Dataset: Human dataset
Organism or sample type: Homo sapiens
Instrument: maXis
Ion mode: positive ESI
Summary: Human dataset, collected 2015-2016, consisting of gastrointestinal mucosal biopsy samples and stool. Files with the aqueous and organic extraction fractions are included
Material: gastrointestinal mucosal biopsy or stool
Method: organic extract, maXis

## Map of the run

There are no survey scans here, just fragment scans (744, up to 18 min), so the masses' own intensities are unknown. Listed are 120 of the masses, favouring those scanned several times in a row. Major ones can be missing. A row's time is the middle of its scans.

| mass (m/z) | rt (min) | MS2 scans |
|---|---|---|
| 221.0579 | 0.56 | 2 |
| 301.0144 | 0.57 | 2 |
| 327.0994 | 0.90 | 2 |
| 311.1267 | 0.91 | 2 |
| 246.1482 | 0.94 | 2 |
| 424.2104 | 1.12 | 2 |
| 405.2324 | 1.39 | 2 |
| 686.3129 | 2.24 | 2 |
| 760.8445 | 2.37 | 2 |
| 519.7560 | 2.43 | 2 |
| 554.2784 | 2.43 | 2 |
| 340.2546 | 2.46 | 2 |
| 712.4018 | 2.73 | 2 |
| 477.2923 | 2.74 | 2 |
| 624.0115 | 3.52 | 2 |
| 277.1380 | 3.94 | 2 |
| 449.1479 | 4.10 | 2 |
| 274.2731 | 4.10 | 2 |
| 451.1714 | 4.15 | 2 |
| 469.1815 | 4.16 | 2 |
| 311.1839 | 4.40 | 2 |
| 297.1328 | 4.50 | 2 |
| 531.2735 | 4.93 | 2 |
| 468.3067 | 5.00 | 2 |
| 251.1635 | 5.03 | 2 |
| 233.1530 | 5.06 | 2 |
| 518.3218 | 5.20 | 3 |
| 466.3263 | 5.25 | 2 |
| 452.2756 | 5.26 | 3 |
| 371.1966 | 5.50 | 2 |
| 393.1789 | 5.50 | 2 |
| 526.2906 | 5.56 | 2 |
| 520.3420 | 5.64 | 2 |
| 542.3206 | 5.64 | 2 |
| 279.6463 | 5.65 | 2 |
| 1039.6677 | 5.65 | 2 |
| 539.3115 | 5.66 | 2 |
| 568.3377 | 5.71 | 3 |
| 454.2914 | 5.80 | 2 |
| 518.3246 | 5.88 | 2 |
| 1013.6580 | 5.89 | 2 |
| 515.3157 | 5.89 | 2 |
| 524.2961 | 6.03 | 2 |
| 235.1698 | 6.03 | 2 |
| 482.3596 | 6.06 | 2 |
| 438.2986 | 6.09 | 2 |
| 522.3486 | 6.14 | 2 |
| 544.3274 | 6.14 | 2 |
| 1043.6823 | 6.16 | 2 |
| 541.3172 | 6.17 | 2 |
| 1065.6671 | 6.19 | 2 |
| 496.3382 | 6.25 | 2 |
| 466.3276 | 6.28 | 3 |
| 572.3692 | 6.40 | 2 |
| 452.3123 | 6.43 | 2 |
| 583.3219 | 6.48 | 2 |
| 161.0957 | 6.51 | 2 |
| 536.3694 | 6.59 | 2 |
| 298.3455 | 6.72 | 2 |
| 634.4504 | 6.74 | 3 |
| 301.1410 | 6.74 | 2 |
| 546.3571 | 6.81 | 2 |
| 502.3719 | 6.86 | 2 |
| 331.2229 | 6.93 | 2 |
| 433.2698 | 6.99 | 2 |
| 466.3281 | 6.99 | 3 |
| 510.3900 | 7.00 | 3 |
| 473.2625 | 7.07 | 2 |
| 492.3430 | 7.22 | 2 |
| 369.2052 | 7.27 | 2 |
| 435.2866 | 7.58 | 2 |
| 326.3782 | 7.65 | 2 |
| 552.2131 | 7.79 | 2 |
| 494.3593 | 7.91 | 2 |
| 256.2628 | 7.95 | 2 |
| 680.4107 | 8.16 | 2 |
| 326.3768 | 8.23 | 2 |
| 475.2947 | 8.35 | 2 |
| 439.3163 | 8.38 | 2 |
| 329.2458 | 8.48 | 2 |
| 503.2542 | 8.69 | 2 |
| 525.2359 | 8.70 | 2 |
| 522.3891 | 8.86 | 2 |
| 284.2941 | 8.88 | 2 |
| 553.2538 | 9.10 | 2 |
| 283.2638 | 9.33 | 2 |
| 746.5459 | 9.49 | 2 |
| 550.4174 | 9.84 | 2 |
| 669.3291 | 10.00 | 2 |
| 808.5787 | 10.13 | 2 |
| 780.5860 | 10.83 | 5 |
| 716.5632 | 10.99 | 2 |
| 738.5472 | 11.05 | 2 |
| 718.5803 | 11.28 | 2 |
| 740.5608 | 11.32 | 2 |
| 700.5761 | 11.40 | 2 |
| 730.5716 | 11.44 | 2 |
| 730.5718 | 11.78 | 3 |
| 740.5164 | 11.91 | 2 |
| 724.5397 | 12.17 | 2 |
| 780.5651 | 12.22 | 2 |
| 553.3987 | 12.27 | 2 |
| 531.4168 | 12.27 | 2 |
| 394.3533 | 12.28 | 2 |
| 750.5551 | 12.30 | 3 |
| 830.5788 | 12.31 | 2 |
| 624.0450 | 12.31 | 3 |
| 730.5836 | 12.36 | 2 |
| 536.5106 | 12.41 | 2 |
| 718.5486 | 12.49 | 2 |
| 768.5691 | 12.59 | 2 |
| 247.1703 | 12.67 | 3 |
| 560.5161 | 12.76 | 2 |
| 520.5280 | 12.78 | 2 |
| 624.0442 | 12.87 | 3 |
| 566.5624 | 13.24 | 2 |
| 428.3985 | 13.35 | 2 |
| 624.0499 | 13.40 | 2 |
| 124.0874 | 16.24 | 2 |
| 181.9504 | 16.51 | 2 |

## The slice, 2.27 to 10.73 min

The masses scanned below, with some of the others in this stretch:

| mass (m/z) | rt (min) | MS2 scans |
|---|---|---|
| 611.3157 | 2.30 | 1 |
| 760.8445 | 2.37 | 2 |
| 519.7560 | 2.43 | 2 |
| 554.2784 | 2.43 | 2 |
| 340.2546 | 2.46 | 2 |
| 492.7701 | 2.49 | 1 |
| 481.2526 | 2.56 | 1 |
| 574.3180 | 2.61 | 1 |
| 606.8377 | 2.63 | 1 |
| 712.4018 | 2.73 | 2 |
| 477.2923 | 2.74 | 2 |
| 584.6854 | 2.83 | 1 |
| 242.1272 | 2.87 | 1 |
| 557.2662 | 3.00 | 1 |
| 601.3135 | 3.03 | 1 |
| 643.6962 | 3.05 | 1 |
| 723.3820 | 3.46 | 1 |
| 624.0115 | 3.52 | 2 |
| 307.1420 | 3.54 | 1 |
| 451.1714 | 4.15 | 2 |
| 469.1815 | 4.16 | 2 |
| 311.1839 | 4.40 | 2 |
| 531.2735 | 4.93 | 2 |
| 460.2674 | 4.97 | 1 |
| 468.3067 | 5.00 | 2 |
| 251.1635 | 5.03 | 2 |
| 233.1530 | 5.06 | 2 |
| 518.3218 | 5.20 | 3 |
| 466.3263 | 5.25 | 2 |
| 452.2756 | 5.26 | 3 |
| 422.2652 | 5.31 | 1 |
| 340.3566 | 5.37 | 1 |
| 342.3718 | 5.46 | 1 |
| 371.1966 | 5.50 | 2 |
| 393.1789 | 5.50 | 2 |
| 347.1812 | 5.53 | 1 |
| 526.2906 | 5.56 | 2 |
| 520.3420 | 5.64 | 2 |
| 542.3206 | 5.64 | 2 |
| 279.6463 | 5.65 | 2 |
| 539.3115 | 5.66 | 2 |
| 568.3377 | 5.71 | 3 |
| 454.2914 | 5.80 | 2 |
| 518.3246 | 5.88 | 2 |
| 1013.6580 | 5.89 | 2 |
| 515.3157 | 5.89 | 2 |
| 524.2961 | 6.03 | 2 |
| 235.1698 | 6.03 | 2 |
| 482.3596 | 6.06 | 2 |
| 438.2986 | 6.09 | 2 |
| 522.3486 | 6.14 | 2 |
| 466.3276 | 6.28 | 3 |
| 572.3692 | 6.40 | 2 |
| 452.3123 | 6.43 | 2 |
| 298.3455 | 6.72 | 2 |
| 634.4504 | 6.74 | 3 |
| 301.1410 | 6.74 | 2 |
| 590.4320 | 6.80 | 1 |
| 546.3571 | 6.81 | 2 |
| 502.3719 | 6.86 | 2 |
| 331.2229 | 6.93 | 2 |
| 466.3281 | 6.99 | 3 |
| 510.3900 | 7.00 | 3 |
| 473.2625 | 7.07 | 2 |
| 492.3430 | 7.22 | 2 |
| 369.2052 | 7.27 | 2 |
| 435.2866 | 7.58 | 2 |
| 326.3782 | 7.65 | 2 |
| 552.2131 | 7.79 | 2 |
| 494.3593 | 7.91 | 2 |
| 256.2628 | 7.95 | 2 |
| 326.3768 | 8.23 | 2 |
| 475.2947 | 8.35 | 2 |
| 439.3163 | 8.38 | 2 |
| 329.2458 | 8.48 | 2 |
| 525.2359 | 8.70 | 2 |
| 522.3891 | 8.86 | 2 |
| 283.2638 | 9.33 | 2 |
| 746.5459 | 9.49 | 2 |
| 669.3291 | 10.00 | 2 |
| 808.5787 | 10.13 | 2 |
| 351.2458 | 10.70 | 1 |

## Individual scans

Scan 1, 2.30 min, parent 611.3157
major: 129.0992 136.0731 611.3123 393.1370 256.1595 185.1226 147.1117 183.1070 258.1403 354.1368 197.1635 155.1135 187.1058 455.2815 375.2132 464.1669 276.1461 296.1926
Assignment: Low-mass fragments fit 147.1117 C6H15N2O2+. No confident formula. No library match.

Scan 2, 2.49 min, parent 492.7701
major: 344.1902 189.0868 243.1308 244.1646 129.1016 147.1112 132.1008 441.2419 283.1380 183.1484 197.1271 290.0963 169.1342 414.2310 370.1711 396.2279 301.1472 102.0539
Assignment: Low-mass fragments fit 169.1342 C9H17N2O+, 147.1112 C6H15N2O2+, 102.0539 C4H8NO2+. No confident formula. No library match.

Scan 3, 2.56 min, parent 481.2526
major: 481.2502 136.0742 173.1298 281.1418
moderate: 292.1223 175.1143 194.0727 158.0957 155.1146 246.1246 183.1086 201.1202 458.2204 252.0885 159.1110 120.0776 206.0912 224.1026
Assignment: Low-mass fragments fit 158.0957 C11H12N+. No confident formula. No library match.

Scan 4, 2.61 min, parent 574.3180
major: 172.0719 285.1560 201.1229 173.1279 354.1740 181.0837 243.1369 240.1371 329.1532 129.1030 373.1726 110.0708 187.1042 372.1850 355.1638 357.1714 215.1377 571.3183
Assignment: Low-mass fragments fit 129.1030 C6H13N2O+. No confident formula. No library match.

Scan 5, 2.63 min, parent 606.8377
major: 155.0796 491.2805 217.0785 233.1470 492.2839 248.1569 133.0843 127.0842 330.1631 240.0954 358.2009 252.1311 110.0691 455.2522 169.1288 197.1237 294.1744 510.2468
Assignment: No confident formula. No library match.

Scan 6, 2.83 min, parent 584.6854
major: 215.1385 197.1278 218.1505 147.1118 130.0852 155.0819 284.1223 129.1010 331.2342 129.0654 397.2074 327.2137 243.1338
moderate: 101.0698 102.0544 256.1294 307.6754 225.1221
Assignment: Low-mass fragments fit 147.1118 C6H15N2O2+, 102.0544 C4H8NO2+, 101.0698 C4H9N2O+. No confident formula. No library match.

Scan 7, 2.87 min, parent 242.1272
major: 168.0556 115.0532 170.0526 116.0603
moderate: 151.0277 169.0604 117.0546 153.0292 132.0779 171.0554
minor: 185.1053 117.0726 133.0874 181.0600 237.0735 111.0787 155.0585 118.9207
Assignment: Formula candidates: C14H16N3O+ 0.20. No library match.

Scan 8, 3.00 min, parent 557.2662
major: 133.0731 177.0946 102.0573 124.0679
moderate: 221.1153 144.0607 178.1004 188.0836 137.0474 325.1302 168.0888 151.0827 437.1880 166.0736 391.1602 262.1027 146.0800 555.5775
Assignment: Low-mass fragments fit 146.0800 C6H12NO3+. No confident formula. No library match.

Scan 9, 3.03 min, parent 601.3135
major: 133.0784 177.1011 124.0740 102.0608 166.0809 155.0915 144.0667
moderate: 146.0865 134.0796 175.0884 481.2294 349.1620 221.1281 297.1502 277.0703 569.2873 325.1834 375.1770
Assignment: Best ion formula, uncertain: C26H45N6O10+. This scan alone may not settle the call.
Annotated peaks: 124.0740 = C5H8N4+•; 144.0667 = C9H8N2+•; 155.0915 = C6H11N4O+; 166.0809 = C4H12N3O4+; 177.1011 = C10H13N2O+; 221.1281 = C12H17N2O2+; 297.1502 = C8H21N6O6+; 481.2294 = C22H33N4O8+ loss of C4H12N2O2; 569.2873 = C25H41N6O9+ loss of CH4O

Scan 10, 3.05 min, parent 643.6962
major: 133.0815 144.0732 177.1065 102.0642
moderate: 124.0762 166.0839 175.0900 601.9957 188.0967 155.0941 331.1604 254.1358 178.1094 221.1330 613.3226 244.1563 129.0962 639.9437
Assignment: Low-mass fragments fit 124.0762 C7H10NO+. No confident formula. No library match.

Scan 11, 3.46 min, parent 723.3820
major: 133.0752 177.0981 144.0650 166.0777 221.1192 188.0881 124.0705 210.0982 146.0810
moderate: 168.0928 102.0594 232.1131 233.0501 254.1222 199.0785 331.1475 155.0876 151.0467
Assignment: Low-mass fragments fit 146.0810 C6H12NO3+, 144.0650 C6H10NO3+, 133.0752 C8H9N2+. No confident formula. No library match.

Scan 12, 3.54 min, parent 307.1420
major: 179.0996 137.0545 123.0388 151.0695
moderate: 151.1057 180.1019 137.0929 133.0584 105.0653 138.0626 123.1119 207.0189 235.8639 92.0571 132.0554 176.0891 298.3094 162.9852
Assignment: Low-mass fragments fit 105.0653 C3H9N2O2+. No confident formula. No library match.

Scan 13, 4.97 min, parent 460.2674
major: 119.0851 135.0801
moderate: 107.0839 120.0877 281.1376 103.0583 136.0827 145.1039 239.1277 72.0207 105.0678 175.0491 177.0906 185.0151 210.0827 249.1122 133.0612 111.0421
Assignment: Best ion formula, uncertain: C26H38NO6+. This scan alone may not settle the call.
Annotated peaks: 119.0851 = C9H11+; 135.0801 = C9H11O+; 177.0906 = C11H13O2+; 239.1277 = C13H19O4+; 249.1122 = C14H17O4+; 281.1376 = C15H21O5+ loss of C11H17NO

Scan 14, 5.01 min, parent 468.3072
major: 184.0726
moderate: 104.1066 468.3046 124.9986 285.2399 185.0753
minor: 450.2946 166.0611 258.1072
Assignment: [M+H]+ of LPC 14:0, C22H46NO7P (rule-based lipid annotation). The spectrum gives chain length, not branching or attachment site.
Annotated peaks: 104.1066 = C5H14NO+; 124.9986 = C2H6O4P+; 184.0726 = C5H15NO4P+; 285.2399 = C17H33O3+ loss of C5H14NO4P; 450.2946 = C22H45NO6P+ loss of H2O; 468.3046 = C22H47NO7P+ (precursor)

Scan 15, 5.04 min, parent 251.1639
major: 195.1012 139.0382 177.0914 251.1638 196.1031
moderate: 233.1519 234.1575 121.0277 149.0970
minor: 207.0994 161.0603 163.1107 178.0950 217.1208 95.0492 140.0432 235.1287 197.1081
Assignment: Composition C15H23O3+; not identified further. Likely class: Benzene and substituted derivatives.
Annotated peaks: 121.0277 = C7H5O2+ loss of C8H18O; 139.0382 = C7H7O3+ loss of C8H16; 177.0914 = C11H13O2+ loss of C4H10O; 195.1012 = C11H15O3+ loss of C4H8; 207.0994 = C12H15O3+ loss of C3H8; 233.1519 = C15H21O2+ loss of H2O; 251.1638 = C15H23O3+ (precursor)

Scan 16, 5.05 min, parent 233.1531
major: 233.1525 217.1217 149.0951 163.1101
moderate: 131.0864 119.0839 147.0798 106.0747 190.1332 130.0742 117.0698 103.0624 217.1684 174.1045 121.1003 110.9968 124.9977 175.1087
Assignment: Composition C15H21O2+; not identified further.
Ranked candidates for C15H20O2 [M+H]+: Isovelleral, CC1(C)CC2C=C(C=O)C3(C=O)CC3(C)C2C1 (0.35); C=C(C)C1CC(=O)C2=CC(=O)CC(C)C2(C)C1 (0.05); chiloscypha-2,7-dione, C=C(C)C(=O)C1CCC2=CC(=O)CC(C)C21C (0.04); none of these (0.56)
Annotated peaks: 117.0698 = C9H9+ loss of C6H12O2; 121.1003 = C9H13+ loss of C6H8O2; 131.0864 = C10H11+ loss of C5H10O2; 147.0798 = C10H11O+ loss of C5H10O; 149.0951 = C10H13O+ loss of C5H8O; 163.1101 = C11H15O+ loss of C4H6O; 174.1045 = C12H14O+•; 190.1332 = C13H18O+•; 217.1217 = C14H17O2+ loss of CH4; 233.1525 = C15H21O2+ (precursor)

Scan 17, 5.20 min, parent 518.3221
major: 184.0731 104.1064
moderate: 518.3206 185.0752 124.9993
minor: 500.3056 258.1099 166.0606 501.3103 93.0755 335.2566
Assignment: lysophosphatidylcholine; LPC 18:3; C26H48NO7P; [M+H]+. The chain is known only by its carbons and double bonds.
Annotated peaks: 104.1064 = C5H14NO+; 124.9993 = C2H6O4P+; 184.0731 = C5H15NO4P+; 518.3206 = C26H49NO7P+ (precursor)

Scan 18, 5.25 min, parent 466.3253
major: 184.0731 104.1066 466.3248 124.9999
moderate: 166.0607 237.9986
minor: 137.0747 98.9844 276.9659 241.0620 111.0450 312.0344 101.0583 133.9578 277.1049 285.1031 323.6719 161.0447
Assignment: A weak lead: LPC O-15:1, C23H48NO6P, [M+H]+.
Annotated peaks: 98.9844 = H4O4P+; 101.0583 = C5H9O2+; 104.1066 = C5H14NO+; 124.9999 = C2H6O4P+; 184.0731 = C5H15NO4P+; 466.3248 = C23H49NO6P+ (precursor)

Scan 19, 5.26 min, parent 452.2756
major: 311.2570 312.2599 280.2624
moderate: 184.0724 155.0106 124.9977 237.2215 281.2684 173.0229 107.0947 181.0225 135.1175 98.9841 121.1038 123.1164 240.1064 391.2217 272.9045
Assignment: Composition C21H43NO7P+; not identified further.
Annotated peaks: 98.9841 = H4O4P+; 123.1164 = C9H15+; 135.1175 = C10H15+; 155.0106 = C3H8O5P+; 184.0724 = C5H15NO4P+; 237.2215 = C16H29O+; 280.2624 = C18H34NO+ loss of C3H9O6P; 311.2570 = C19H35O3+ loss of C2H8NO4P; 391.2217 = C19H36O6P+ loss of C2H7NO

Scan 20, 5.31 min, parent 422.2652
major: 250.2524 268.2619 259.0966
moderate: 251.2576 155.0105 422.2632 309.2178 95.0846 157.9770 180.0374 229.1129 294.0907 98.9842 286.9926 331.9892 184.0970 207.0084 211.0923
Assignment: Best ion formula, uncertain: C20H41NO6P+.
Annotated peaks: 95.0846 = C7H11+; 98.9842 = H4O4P+; 155.0105 = C3H8O5P+; 157.9770 = C5H3O4P+•; 184.0970 = C9H14NO3+; 250.2524 = C17H32N+ loss of C3H9O6P; 268.2619 = C17H34NO+ loss of C3H7O5P; 309.2178 = C15H34O4P+ loss of C5H7NO2; 422.2632 = C20H41NO6P+ (precursor)

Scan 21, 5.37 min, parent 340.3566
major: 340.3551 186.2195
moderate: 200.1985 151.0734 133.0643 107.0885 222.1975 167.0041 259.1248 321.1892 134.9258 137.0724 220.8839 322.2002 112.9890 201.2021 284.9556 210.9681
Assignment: Best ion formula, uncertain: C22H46NO+.

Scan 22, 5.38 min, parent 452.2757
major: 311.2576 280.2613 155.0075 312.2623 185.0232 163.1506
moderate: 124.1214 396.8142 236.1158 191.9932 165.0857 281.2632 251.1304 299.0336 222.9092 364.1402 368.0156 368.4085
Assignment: Lipid: LPE 16:1 (C21H42NO7P, [M+H]+). Double-bond position and branching are not determined.
Annotated peaks: 280.2613 = C18H34NO+ loss of C3H9O6P; 311.2576 = C19H35O3+ loss of C2H8NO4P

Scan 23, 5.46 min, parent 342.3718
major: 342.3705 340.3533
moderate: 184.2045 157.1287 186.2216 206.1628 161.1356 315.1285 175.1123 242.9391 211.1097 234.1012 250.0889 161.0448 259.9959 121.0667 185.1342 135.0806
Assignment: Best ion formula, uncertain: C22H48NO+. Some main peaks are unassigned, so the spectrum may be mixed.

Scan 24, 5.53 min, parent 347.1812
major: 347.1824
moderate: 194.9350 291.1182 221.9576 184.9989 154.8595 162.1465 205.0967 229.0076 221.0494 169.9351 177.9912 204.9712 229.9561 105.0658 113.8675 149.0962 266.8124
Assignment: Best ion formula, uncertain: C18H28NaO5+. This ion alone may not settle the call. Some main peaks are unassigned, so the spectrum may be mixed.

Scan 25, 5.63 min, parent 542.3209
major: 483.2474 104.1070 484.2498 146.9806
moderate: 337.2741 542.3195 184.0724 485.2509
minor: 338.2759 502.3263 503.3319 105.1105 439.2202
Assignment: C26H50NNaO7P+; most likely C26H50NO7P as [M+Na]+. No structure assigned.
Annotated peaks: 104.1070 = C5H14NO+; 146.9806 = C2H5NaO4P+; 337.2741 = C21H37O3+; 483.2474 = C23H41NaO7P+ loss of C3H9N; 542.3195 = C26H50NNaO7P+ (precursor)

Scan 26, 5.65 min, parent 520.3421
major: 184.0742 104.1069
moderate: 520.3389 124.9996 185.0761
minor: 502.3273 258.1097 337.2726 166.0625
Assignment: Comes out with scan 25, and the two masses fit one molecule, C26H50NO7P, as [M+Na]+ there and [M+H]+ here. C26H50NO7P, seen as [M+H]+: LPC 18:2. Double-bond position and branching are not determined.
Annotated peaks: 104.1069 = C5H14NO+; 124.9996 = C2H6O4P+; 166.0625 = C5H13NO3P+; 502.3273 = C26H49NO6P+ loss of H2O; 520.3389 = C26H51NO7P+ (precursor)

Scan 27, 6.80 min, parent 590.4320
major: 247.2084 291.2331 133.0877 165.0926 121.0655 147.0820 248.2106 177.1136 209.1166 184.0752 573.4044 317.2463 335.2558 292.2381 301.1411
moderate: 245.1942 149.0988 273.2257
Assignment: Mass differences fit NH3 to 573.4044. Low-mass fragments fit 121.0655 C8H9O+. No confident formula. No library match.

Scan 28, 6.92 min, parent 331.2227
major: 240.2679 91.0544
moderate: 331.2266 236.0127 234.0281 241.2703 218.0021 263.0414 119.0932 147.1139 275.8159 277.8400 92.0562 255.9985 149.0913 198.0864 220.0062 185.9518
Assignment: Low-mass fragments fit 149.0913 C5H13N2O3+, 91.0544 C7H7+. No confident formula. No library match.

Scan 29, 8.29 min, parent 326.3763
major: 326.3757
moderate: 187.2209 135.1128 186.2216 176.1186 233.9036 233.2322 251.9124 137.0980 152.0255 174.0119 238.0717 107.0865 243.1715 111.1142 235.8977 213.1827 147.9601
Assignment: Best ion formula, uncertain: C22H48N+. Some main peaks are unassigned, so the spectrum may be mixed.

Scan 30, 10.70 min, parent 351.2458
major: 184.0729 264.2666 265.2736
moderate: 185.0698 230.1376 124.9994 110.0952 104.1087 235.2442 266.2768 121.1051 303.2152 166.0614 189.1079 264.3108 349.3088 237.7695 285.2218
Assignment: No confident formula. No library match.

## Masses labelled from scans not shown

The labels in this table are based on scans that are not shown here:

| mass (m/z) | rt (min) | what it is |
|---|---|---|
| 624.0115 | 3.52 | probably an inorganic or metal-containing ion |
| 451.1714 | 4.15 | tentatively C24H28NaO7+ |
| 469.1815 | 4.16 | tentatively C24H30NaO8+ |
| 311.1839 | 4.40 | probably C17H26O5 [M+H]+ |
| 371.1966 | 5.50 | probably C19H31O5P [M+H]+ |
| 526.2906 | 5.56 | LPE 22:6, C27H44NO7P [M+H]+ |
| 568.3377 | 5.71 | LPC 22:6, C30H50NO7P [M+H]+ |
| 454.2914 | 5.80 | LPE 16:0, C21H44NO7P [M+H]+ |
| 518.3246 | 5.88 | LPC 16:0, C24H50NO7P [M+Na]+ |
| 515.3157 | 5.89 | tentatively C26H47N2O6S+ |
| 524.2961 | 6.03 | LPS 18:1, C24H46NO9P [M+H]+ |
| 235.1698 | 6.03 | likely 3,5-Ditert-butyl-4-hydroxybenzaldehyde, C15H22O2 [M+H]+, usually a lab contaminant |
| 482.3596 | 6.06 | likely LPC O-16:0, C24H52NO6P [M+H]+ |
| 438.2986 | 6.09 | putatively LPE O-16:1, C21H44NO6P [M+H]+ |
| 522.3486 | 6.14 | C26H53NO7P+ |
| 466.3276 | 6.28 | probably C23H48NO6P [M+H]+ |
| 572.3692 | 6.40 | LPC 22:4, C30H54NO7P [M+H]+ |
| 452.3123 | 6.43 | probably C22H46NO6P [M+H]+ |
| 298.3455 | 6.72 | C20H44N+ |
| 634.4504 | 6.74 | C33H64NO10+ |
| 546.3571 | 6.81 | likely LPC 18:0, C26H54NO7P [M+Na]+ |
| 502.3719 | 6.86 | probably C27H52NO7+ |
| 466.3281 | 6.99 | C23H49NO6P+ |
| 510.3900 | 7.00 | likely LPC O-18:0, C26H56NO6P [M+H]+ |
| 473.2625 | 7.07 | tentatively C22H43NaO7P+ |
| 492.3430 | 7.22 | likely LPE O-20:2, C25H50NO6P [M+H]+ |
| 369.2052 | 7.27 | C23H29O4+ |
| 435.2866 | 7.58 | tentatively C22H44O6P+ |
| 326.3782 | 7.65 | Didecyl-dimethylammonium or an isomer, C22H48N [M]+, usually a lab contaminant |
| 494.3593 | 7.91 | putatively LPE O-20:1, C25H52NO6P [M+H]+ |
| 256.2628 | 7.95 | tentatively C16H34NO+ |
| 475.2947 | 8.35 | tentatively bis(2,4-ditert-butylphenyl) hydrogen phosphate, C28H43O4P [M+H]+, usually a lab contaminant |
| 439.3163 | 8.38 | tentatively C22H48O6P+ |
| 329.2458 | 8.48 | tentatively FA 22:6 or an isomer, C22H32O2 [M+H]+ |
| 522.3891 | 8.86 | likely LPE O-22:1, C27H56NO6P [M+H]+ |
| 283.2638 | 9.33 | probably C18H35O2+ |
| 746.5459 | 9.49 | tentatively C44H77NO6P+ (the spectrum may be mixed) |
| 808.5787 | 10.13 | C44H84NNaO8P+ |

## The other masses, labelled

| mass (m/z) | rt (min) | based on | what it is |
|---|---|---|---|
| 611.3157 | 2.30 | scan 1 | unknown |
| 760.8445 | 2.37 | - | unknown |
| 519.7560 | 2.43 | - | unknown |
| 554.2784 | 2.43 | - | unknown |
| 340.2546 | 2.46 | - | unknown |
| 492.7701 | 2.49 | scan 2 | unknown |
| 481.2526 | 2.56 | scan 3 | unknown |
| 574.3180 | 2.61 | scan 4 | unknown |
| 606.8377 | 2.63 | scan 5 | unknown |
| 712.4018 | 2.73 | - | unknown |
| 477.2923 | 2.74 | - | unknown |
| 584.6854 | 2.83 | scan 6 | unknown |
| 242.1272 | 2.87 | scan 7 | unknown |
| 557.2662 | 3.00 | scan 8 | unknown |
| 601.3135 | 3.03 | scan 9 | tentatively C26H45N6O10+ |
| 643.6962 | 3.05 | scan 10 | unknown |
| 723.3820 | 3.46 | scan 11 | unknown |
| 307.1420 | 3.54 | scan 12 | unknown |
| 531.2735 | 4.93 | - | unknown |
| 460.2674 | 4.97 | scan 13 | tentatively C26H38NO6+ |
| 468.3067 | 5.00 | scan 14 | LPC 14:0, C22H46NO7P [M+H]+ |
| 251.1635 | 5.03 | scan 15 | C15H23O3+ |
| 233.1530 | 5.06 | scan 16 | C15H21O2+ |
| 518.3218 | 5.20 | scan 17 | LPC 18:3, C26H48NO7P [M+H]+ |
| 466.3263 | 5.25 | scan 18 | tentatively LPC O-15:1, C23H48NO6P [M+H]+ |
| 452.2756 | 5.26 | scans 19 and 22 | LPE 16:1, C21H42NO7P [M+H]+ |
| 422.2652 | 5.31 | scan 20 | tentatively C20H41NO6P+ |
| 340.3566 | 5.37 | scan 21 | tentatively C22H46NO+ |
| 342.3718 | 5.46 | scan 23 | tentatively C22H48NO+ (the spectrum may be mixed) |
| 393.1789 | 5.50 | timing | probably [M+Na]+ of the molecule that gives 371.1966 (C19H31O5P) |
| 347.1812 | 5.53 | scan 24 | tentatively C18H28NaO5+ (the spectrum may be mixed) |
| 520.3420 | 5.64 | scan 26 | putatively LPC 18:2, C26H50NO7P [M+H]+ |
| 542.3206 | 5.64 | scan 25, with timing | probably [M+Na]+ of the molecule that gives 520.3420 (putatively LPC 18:2) |
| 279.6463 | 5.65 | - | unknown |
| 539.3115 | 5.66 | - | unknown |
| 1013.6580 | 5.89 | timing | probably [2M+Na]+ of the molecule that gives 518.3246 (LPC 16:0) |
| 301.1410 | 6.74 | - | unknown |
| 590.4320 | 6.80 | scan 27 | unknown |
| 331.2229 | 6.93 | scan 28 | unknown |
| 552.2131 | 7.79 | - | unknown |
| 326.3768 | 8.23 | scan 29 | tentatively C22H48N+ (the spectrum may be mixed) |
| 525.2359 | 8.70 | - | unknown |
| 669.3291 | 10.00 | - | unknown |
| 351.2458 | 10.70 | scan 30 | unknown |

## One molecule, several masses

- At 5.50 min, 2 masses probably come from one molecule, C19H31O5P: 371.1966 [M+H]+ and 393.1789 [M+Na]+.
- At 5.64 min, 2 masses probably come from one molecule, putatively LPC 18:2 (C26H50NO7P): 520.3420 [M+H]+ and 542.3206 [M+Na]+.
- At 5.88 min, 2 masses probably come from one molecule, LPC 16:0 (C24H50NO7P): 518.3246 [M+Na]+ and 1013.6580 [2M+Na]+.